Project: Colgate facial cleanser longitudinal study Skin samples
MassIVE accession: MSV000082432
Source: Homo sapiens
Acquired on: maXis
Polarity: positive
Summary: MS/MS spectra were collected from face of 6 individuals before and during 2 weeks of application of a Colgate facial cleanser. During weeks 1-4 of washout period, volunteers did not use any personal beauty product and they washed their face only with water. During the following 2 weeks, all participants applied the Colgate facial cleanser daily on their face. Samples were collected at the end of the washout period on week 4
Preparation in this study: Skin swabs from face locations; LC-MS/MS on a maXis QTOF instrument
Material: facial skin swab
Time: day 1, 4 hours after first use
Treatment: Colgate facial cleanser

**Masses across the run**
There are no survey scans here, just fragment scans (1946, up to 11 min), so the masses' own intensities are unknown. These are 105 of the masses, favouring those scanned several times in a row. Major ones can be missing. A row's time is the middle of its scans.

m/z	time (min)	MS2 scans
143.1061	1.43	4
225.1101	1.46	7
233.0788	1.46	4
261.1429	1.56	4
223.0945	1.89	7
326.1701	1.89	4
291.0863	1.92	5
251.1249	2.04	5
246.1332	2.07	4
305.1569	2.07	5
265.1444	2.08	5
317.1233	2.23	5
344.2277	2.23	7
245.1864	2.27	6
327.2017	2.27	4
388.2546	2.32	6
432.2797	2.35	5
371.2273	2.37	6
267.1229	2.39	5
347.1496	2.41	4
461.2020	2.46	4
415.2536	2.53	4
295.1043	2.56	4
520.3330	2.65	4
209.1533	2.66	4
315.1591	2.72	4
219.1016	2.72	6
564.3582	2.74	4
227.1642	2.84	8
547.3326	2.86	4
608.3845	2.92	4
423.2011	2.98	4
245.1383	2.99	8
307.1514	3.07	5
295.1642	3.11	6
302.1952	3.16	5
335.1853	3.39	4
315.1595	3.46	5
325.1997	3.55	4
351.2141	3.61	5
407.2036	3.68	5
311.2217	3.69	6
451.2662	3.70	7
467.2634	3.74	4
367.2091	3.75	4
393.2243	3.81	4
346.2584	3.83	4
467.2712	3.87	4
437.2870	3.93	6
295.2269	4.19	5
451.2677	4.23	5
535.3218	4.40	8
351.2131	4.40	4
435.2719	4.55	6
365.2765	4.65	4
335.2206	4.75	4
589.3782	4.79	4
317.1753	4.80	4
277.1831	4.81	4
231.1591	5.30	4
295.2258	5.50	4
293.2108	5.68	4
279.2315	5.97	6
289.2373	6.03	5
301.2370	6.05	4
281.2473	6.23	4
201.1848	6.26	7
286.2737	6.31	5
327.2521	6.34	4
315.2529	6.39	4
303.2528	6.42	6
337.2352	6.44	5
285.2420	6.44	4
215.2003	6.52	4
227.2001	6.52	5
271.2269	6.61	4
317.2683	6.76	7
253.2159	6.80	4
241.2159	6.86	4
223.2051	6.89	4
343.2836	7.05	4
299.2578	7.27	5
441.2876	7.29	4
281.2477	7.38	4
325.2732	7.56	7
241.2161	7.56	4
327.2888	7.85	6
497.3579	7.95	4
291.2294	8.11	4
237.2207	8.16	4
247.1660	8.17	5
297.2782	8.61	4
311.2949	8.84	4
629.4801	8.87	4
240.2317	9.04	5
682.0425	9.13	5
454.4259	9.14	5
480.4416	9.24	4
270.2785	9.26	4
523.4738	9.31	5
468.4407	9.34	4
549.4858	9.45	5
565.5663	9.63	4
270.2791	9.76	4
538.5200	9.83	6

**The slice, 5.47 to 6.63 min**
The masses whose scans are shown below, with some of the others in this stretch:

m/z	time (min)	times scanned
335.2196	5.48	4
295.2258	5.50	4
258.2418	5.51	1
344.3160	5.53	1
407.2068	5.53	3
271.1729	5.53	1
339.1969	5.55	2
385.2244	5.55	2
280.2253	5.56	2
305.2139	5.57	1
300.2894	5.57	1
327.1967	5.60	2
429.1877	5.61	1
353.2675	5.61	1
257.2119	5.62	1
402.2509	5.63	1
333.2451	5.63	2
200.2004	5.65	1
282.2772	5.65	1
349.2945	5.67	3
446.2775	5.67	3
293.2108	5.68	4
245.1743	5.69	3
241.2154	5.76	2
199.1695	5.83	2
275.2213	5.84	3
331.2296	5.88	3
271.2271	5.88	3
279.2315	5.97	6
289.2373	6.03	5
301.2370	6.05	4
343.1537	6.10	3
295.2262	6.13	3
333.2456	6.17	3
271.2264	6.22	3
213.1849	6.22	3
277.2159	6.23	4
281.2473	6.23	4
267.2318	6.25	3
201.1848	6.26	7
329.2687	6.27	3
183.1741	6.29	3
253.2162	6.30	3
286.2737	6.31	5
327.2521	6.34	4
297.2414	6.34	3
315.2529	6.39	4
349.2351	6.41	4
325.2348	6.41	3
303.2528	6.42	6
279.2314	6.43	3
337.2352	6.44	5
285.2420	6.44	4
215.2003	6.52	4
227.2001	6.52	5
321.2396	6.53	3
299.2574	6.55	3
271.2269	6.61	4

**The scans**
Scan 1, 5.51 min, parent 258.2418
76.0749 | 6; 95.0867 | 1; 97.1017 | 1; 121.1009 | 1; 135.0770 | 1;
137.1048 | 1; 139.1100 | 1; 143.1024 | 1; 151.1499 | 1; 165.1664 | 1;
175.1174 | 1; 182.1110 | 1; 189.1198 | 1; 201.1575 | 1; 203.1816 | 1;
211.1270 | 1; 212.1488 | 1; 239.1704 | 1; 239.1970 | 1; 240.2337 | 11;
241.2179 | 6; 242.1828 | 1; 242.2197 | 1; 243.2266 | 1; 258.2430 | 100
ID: [M+H]+ of C15H31NO2; a weak lead is Lauric isopropanolamide, CCCCCCCCCCCC(=O)NCC(C)O or something close to it. A better scan would help confirm this. Estimated probability 0.53.
Assigned peaks: 258.2430 C15H32NO2+ (precursor); 240.2337 C15H30NO+ loss of H2O; 121.1009 C9H13+; 97.1017 C7H13+; 76.0749 C3H10NO+

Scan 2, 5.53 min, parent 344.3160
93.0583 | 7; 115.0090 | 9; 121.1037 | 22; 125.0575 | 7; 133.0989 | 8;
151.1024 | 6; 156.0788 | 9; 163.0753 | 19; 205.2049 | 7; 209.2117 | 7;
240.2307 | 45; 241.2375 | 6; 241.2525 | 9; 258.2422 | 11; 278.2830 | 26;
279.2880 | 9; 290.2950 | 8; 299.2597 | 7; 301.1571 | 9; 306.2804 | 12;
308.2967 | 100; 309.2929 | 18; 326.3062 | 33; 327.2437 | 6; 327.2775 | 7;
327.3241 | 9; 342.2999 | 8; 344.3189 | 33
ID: A weak lead: Cer 20:0;O2, C20H41NO3, [M+H]+. Estimated probability 0.57.
Assigned peaks: 344.3189 C20H42NO3+ (precursor); 326.3062 C20H40NO2+ loss of H2O; 308.2967 C20H38NO+ loss of 2 H2O; 299.2597 C18H35O3+ loss of C2H7N; 278.2830 C19H36N+; 258.2422 C15H32NO2+ loss of C5H10O; 241.2525 C16H33O+; 240.2307 C15H30NO+

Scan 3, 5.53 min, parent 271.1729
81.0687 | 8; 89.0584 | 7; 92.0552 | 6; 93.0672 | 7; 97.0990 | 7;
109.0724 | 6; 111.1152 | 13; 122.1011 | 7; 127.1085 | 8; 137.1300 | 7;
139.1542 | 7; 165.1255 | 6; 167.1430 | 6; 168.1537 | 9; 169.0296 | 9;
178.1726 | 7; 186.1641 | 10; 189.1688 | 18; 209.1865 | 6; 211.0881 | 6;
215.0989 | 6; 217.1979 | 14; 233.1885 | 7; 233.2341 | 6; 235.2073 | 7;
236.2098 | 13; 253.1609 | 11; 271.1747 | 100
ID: Mass differences fit H2O to 253.1609. Fragments with one fitting formula: 89.0584 C4H9O2+. Formula: undetermined. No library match.

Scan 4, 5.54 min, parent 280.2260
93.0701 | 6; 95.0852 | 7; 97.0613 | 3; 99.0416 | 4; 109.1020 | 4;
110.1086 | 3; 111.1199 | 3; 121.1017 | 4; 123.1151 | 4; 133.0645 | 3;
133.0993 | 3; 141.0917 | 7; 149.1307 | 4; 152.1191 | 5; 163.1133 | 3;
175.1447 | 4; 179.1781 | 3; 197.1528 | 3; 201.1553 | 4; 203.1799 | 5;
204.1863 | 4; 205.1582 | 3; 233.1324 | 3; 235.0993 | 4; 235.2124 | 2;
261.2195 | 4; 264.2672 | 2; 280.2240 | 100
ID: Elutes with scan 1, and the two masses fit one molecule, C15H31NO2, as [M+H]+ there and [M+Na]+ here. From this scan alone: Fragments with one fitting formula: 141.0917 C8H13O2+, 121.1017 C9H13+, 109.1020 C8H13+, 95.0852 C7H11+, 93.0701 C7H9+. Ranked ion formulas (unconfirmed): C17H30NO2+ 0.49. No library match.

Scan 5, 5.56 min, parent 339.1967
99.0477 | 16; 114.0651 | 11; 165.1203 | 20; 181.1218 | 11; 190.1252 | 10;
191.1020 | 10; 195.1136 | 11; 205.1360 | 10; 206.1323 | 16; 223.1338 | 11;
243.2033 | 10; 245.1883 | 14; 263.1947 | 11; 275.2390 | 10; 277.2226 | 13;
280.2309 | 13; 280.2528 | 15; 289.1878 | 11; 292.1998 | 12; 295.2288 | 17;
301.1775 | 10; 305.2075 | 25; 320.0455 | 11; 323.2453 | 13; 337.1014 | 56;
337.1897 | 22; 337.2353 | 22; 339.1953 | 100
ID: Mass differences fit H2S to 305.2075. Fragments with one fitting formula: 114.0651 C4H8N3O+. Formula: undetermined. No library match.

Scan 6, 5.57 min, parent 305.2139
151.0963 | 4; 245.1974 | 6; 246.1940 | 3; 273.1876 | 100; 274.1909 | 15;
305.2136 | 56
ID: Mass differences fit CH4O to 273.1876. Ranked ion formulas (unconfirmed): C16H33O3S+ 0.34. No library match.

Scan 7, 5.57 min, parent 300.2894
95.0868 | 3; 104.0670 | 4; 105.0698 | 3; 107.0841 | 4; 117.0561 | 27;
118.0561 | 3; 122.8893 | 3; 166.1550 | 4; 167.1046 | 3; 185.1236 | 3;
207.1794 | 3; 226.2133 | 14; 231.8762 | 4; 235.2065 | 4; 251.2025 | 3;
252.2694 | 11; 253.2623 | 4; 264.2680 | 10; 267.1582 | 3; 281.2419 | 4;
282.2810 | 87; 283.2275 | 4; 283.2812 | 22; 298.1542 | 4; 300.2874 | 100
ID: C18H38NO2+; most likely C18H37NO2 as [M+H]+. No structure assigned. Estimated probability 0.90.
Assigned peaks: 300.2874 C18H38NO2+ (precursor); 282.2810 C18H36NO+ loss of H2O; 264.2680 C18H34N+ loss of 2 H2O; 252.2694 C17H34N+ loss of CH4O2; 107.0841 C8H11+

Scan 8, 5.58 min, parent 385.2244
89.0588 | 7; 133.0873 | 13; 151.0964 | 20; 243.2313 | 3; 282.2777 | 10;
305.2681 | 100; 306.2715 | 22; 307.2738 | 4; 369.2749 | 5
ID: [M+H]+ of C17H36O7S; a weak lead is 2-[2-(2-undecoxyethoxy)ethoxy]ethyl hydrogen sulfate, CCCCCCCCCCCOCCOCCOCCOS(=O)(=O)O or something close to it. Estimated probability 0.56. Likely class: Organic sulfuric acids and derivatives. A better scan would help confirm this.
Assigned peaks: 305.2681 C17H37O4+ loss of SO3; 151.0964 C6H15O4+; 89.0588 C4H9O2+

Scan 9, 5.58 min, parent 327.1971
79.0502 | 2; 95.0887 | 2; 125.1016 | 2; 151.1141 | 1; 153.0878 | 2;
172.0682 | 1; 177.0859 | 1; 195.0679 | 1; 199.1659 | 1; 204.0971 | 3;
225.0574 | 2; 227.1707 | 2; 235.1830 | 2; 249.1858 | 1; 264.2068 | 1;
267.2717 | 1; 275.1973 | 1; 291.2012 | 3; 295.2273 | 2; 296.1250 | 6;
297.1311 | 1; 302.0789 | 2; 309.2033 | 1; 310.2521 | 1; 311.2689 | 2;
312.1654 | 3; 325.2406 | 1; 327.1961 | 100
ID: Tentative composition C18H31O3S+. A better scan would help confirm this.

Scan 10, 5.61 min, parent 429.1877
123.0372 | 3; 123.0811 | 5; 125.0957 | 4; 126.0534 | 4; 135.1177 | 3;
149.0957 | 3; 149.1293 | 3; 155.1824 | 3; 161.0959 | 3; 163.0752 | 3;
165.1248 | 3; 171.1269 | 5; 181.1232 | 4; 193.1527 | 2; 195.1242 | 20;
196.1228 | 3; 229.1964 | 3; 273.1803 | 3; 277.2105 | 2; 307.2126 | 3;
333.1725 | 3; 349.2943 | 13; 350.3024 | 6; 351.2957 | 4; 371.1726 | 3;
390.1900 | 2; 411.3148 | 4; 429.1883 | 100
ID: Appears at about the same time as scan 8, and the two masses fit one molecule, C17H36O7S, as [M+H]+ there and [M+2Na-H]+ here. From this scan alone: Tentative composition C22H30NaO7+. A better scan would help confirm this.

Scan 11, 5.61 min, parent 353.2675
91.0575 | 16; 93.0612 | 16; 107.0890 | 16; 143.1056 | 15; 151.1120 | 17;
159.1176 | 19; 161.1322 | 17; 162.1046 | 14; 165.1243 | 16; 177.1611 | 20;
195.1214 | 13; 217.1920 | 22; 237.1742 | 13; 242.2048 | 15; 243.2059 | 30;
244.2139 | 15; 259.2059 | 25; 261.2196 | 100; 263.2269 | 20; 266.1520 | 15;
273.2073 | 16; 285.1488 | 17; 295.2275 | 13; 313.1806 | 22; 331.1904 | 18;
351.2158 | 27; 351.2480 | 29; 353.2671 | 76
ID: Tentative composition C21H37O4+.

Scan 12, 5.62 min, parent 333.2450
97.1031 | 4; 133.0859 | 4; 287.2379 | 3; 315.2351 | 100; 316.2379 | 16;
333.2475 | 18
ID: Mass differences fit H2O to 315.2351. Ranked ion formulas (unconfirmed): C18H37O3S+ 0.42. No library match.

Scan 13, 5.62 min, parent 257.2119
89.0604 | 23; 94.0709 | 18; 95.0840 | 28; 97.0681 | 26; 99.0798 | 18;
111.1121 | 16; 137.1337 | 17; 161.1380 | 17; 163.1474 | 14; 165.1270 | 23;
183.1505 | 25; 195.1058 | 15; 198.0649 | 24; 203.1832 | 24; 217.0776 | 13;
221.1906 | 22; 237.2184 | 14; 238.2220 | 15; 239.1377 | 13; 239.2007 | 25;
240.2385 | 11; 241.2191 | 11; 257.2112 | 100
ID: Tentative composition C15H29O3+.

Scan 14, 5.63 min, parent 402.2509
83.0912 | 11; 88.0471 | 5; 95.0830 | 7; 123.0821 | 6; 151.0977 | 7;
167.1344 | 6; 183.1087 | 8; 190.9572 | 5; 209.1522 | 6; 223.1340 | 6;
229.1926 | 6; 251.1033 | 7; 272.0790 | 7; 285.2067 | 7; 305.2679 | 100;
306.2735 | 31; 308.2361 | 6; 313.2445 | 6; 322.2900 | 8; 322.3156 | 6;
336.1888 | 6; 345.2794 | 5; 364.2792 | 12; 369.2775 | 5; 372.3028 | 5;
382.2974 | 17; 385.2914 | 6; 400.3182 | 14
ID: Elutes with scan 8, and together they fit one molecule, C17H36O7S, as [M+H]+ there and [M+NH4]+ here. The ion is then C17H40NO7S+.
Assigned peaks: 305.2679 C17H37O4+ loss of H3NO3S; 285.2067 C16H29O4+; 223.1340 C10H23O3S+; 209.1522 C13H21O2+
Chance of each structure for C17H36O7S [M+NH4]+: 2-[2-(2-undecoxyethoxy)ethoxy]ethyl hydrogen sulfate, CCCCCCCCCCCOCCOCCOCCOS(=O)(=O)O (34%); not listed (66%)

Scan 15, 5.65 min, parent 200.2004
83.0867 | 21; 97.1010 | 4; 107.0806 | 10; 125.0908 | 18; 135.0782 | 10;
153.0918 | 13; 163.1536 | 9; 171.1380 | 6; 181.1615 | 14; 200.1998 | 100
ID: Tentative composition C12H26NO+.

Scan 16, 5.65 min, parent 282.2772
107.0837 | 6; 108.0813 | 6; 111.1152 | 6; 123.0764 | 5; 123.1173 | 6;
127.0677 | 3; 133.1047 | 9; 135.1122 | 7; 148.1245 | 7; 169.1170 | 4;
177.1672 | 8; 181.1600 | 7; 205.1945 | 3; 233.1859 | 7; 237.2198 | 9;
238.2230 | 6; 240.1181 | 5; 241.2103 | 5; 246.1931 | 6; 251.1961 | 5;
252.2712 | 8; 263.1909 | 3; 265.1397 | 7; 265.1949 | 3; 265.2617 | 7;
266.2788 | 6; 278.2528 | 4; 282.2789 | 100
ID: Composition C18H36NO+; not identified further. A better scan would help confirm this.

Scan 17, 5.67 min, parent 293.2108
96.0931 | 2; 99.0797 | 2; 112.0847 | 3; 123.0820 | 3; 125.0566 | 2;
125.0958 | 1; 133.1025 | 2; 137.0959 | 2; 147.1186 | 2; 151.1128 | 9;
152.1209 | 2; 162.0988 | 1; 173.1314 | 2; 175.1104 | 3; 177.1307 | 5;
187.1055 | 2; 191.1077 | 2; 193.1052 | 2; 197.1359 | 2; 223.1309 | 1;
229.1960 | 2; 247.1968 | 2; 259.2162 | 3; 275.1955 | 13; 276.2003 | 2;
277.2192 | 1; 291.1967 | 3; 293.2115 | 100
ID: Composition C18H29O3+; not identified further.

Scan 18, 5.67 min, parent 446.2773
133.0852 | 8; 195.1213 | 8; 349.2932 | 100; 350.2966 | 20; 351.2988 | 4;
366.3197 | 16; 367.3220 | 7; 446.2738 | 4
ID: [M+NH4]+ of C19H40O8S; a weak lead is CCCCCCCCCCCOCCOCCOCCOCCOS(=O)(=O)O or something close to it. Estimated probability 0.60. Likely class: Organic sulfuric acids and derivatives.
Assigned peaks: 446.2738 C19H44NO8S+ (precursor); 349.2932 C19H41O5+ loss of H3NO3S; 133.0852 C6H13O3+

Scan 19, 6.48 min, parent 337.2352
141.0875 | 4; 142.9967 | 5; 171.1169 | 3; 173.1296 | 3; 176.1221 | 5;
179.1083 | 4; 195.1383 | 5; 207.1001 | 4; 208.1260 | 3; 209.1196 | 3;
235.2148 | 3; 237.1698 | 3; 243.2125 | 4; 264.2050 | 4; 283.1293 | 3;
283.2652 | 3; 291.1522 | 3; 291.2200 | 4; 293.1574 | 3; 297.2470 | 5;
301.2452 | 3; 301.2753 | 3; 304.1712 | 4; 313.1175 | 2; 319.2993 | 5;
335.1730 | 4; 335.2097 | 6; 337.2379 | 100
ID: Tentative composition C20H33O4+. A better scan would help confirm this.

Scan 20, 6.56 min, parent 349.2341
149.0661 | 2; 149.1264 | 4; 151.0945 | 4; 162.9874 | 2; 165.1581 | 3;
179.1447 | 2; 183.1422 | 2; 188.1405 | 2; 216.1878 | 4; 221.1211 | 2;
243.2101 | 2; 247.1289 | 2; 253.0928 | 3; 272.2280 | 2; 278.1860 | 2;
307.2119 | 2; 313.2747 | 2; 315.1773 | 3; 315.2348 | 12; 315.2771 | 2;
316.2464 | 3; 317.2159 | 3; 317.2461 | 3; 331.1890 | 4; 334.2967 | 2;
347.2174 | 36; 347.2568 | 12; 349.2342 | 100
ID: Tentative composition C19H34NaO4+. Another ion of the same compound would help confirm this.

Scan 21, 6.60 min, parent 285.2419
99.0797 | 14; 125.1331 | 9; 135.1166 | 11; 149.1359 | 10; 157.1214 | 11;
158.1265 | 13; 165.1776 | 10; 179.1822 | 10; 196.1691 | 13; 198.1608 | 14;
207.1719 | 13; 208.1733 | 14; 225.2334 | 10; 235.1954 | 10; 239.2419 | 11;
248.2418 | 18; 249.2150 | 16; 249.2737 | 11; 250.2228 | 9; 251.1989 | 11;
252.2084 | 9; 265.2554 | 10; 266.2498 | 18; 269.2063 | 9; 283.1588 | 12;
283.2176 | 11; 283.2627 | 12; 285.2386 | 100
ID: Fragments with one fitting formula: 125.1331 C9H17+. Formula: undetermined. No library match.

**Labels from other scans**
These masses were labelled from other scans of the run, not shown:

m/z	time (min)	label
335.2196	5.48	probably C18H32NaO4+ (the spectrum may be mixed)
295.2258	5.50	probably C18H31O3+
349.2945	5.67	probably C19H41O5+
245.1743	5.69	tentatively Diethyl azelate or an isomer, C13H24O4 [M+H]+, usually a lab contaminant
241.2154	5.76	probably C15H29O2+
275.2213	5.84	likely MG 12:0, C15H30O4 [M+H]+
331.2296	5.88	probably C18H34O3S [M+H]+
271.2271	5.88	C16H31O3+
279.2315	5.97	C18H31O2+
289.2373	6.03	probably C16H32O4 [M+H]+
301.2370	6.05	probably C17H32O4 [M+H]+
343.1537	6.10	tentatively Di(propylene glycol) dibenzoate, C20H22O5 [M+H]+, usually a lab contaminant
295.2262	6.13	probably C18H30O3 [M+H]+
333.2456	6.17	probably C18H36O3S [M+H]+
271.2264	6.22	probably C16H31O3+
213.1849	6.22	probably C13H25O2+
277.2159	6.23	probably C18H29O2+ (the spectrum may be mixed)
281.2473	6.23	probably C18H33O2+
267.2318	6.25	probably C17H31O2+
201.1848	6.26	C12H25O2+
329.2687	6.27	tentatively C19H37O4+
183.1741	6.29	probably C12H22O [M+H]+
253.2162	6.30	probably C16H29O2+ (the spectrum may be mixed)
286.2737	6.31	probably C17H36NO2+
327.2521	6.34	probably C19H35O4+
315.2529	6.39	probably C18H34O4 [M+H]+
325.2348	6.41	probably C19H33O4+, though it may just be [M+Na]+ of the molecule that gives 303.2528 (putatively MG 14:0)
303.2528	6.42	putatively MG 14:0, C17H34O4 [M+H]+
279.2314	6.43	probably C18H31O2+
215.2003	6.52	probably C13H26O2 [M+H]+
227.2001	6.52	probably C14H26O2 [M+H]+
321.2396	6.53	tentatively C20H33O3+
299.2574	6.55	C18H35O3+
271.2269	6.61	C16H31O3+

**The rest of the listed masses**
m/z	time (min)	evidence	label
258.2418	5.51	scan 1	tentatively Lauric isopropanolamide or an isomer, C15H31NO2 [M+H]+
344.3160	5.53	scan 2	tentatively Cer 20:0;O2, C20H41NO3 [M+H]+
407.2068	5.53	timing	probably [M+Na]+ of the molecule that gives 385.2244 (C17H36O7S), usually a lab contaminant
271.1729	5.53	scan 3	unknown
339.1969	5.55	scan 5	unknown
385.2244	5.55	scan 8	tentatively 2-[2-(2-undecoxyethoxy)ethoxy]ethyl hydrogen sulfate or an isomer, C17H36O7S [M+H]+, usually a lab contaminant
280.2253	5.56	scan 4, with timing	probably [M+Na]+ of the molecule that gives 258.2418 (tentatively Lauric isopropanolamide or an isomer)
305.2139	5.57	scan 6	unknown
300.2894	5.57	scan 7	probably C18H37NO2 [M+H]+
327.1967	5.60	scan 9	tentatively C18H31O3S+
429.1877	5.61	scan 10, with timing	tentatively C22H30NaO7+, though it may just be [M+2Na-H]+ of the molecule that gives 385.2244 (C17H36O7S), usually a lab contaminant
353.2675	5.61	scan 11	tentatively C21H37O4+
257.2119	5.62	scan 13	tentatively C15H29O3+
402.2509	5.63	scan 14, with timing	probably [M+NH4]+ of the molecule that gives 385.2244 (C17H36O7S), usually a lab contaminant
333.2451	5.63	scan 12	unknown
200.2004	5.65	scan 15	tentatively C12H26NO+
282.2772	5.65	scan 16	probably C18H36NO+
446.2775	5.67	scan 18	tentatively CCCCCCCCCCCOCCOCCOCCOCCOS(=O)(=O)O or an isomer, C19H40O8S [M+NH4]+, usually a lab contaminant
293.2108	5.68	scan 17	probably C18H29O3+
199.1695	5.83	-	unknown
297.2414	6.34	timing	probably [M+H-H2O]+ of the molecule that gives 315.2529 (C18H34O4)
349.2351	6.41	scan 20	tentatively C19H34NaO4+
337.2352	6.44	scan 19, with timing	tentatively C20H33O4+, though it may just be [M+Na]+ of the molecule that gives 315.2529 (C18H34O4)
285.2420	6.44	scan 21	unknown

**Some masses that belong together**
- At 5.51 min, 2 masses probably come from one molecule, tentatively Lauric isopropanolamide or an isomer (C15H31NO2): 258.2418 [M+H]+ and 280.2253 [M+Na]+.
- At 5.55 min, 3 masses probably come from one molecule, tentatively 2-[2-(2-undecoxyethoxy)ethoxy]ethyl hydrogen sulfate or an isomer (C17H36O7S), usually a lab contaminant: 385.2244 [M+H]+, 407.2068 [M+Na]+ and 402.2509 [M+NH4]+.
- At 6.39 min, 2 masses probably come from one molecule, C18H34O4: 315.2529 [M+H]+ and 297.2414 [M+H-H2O]+.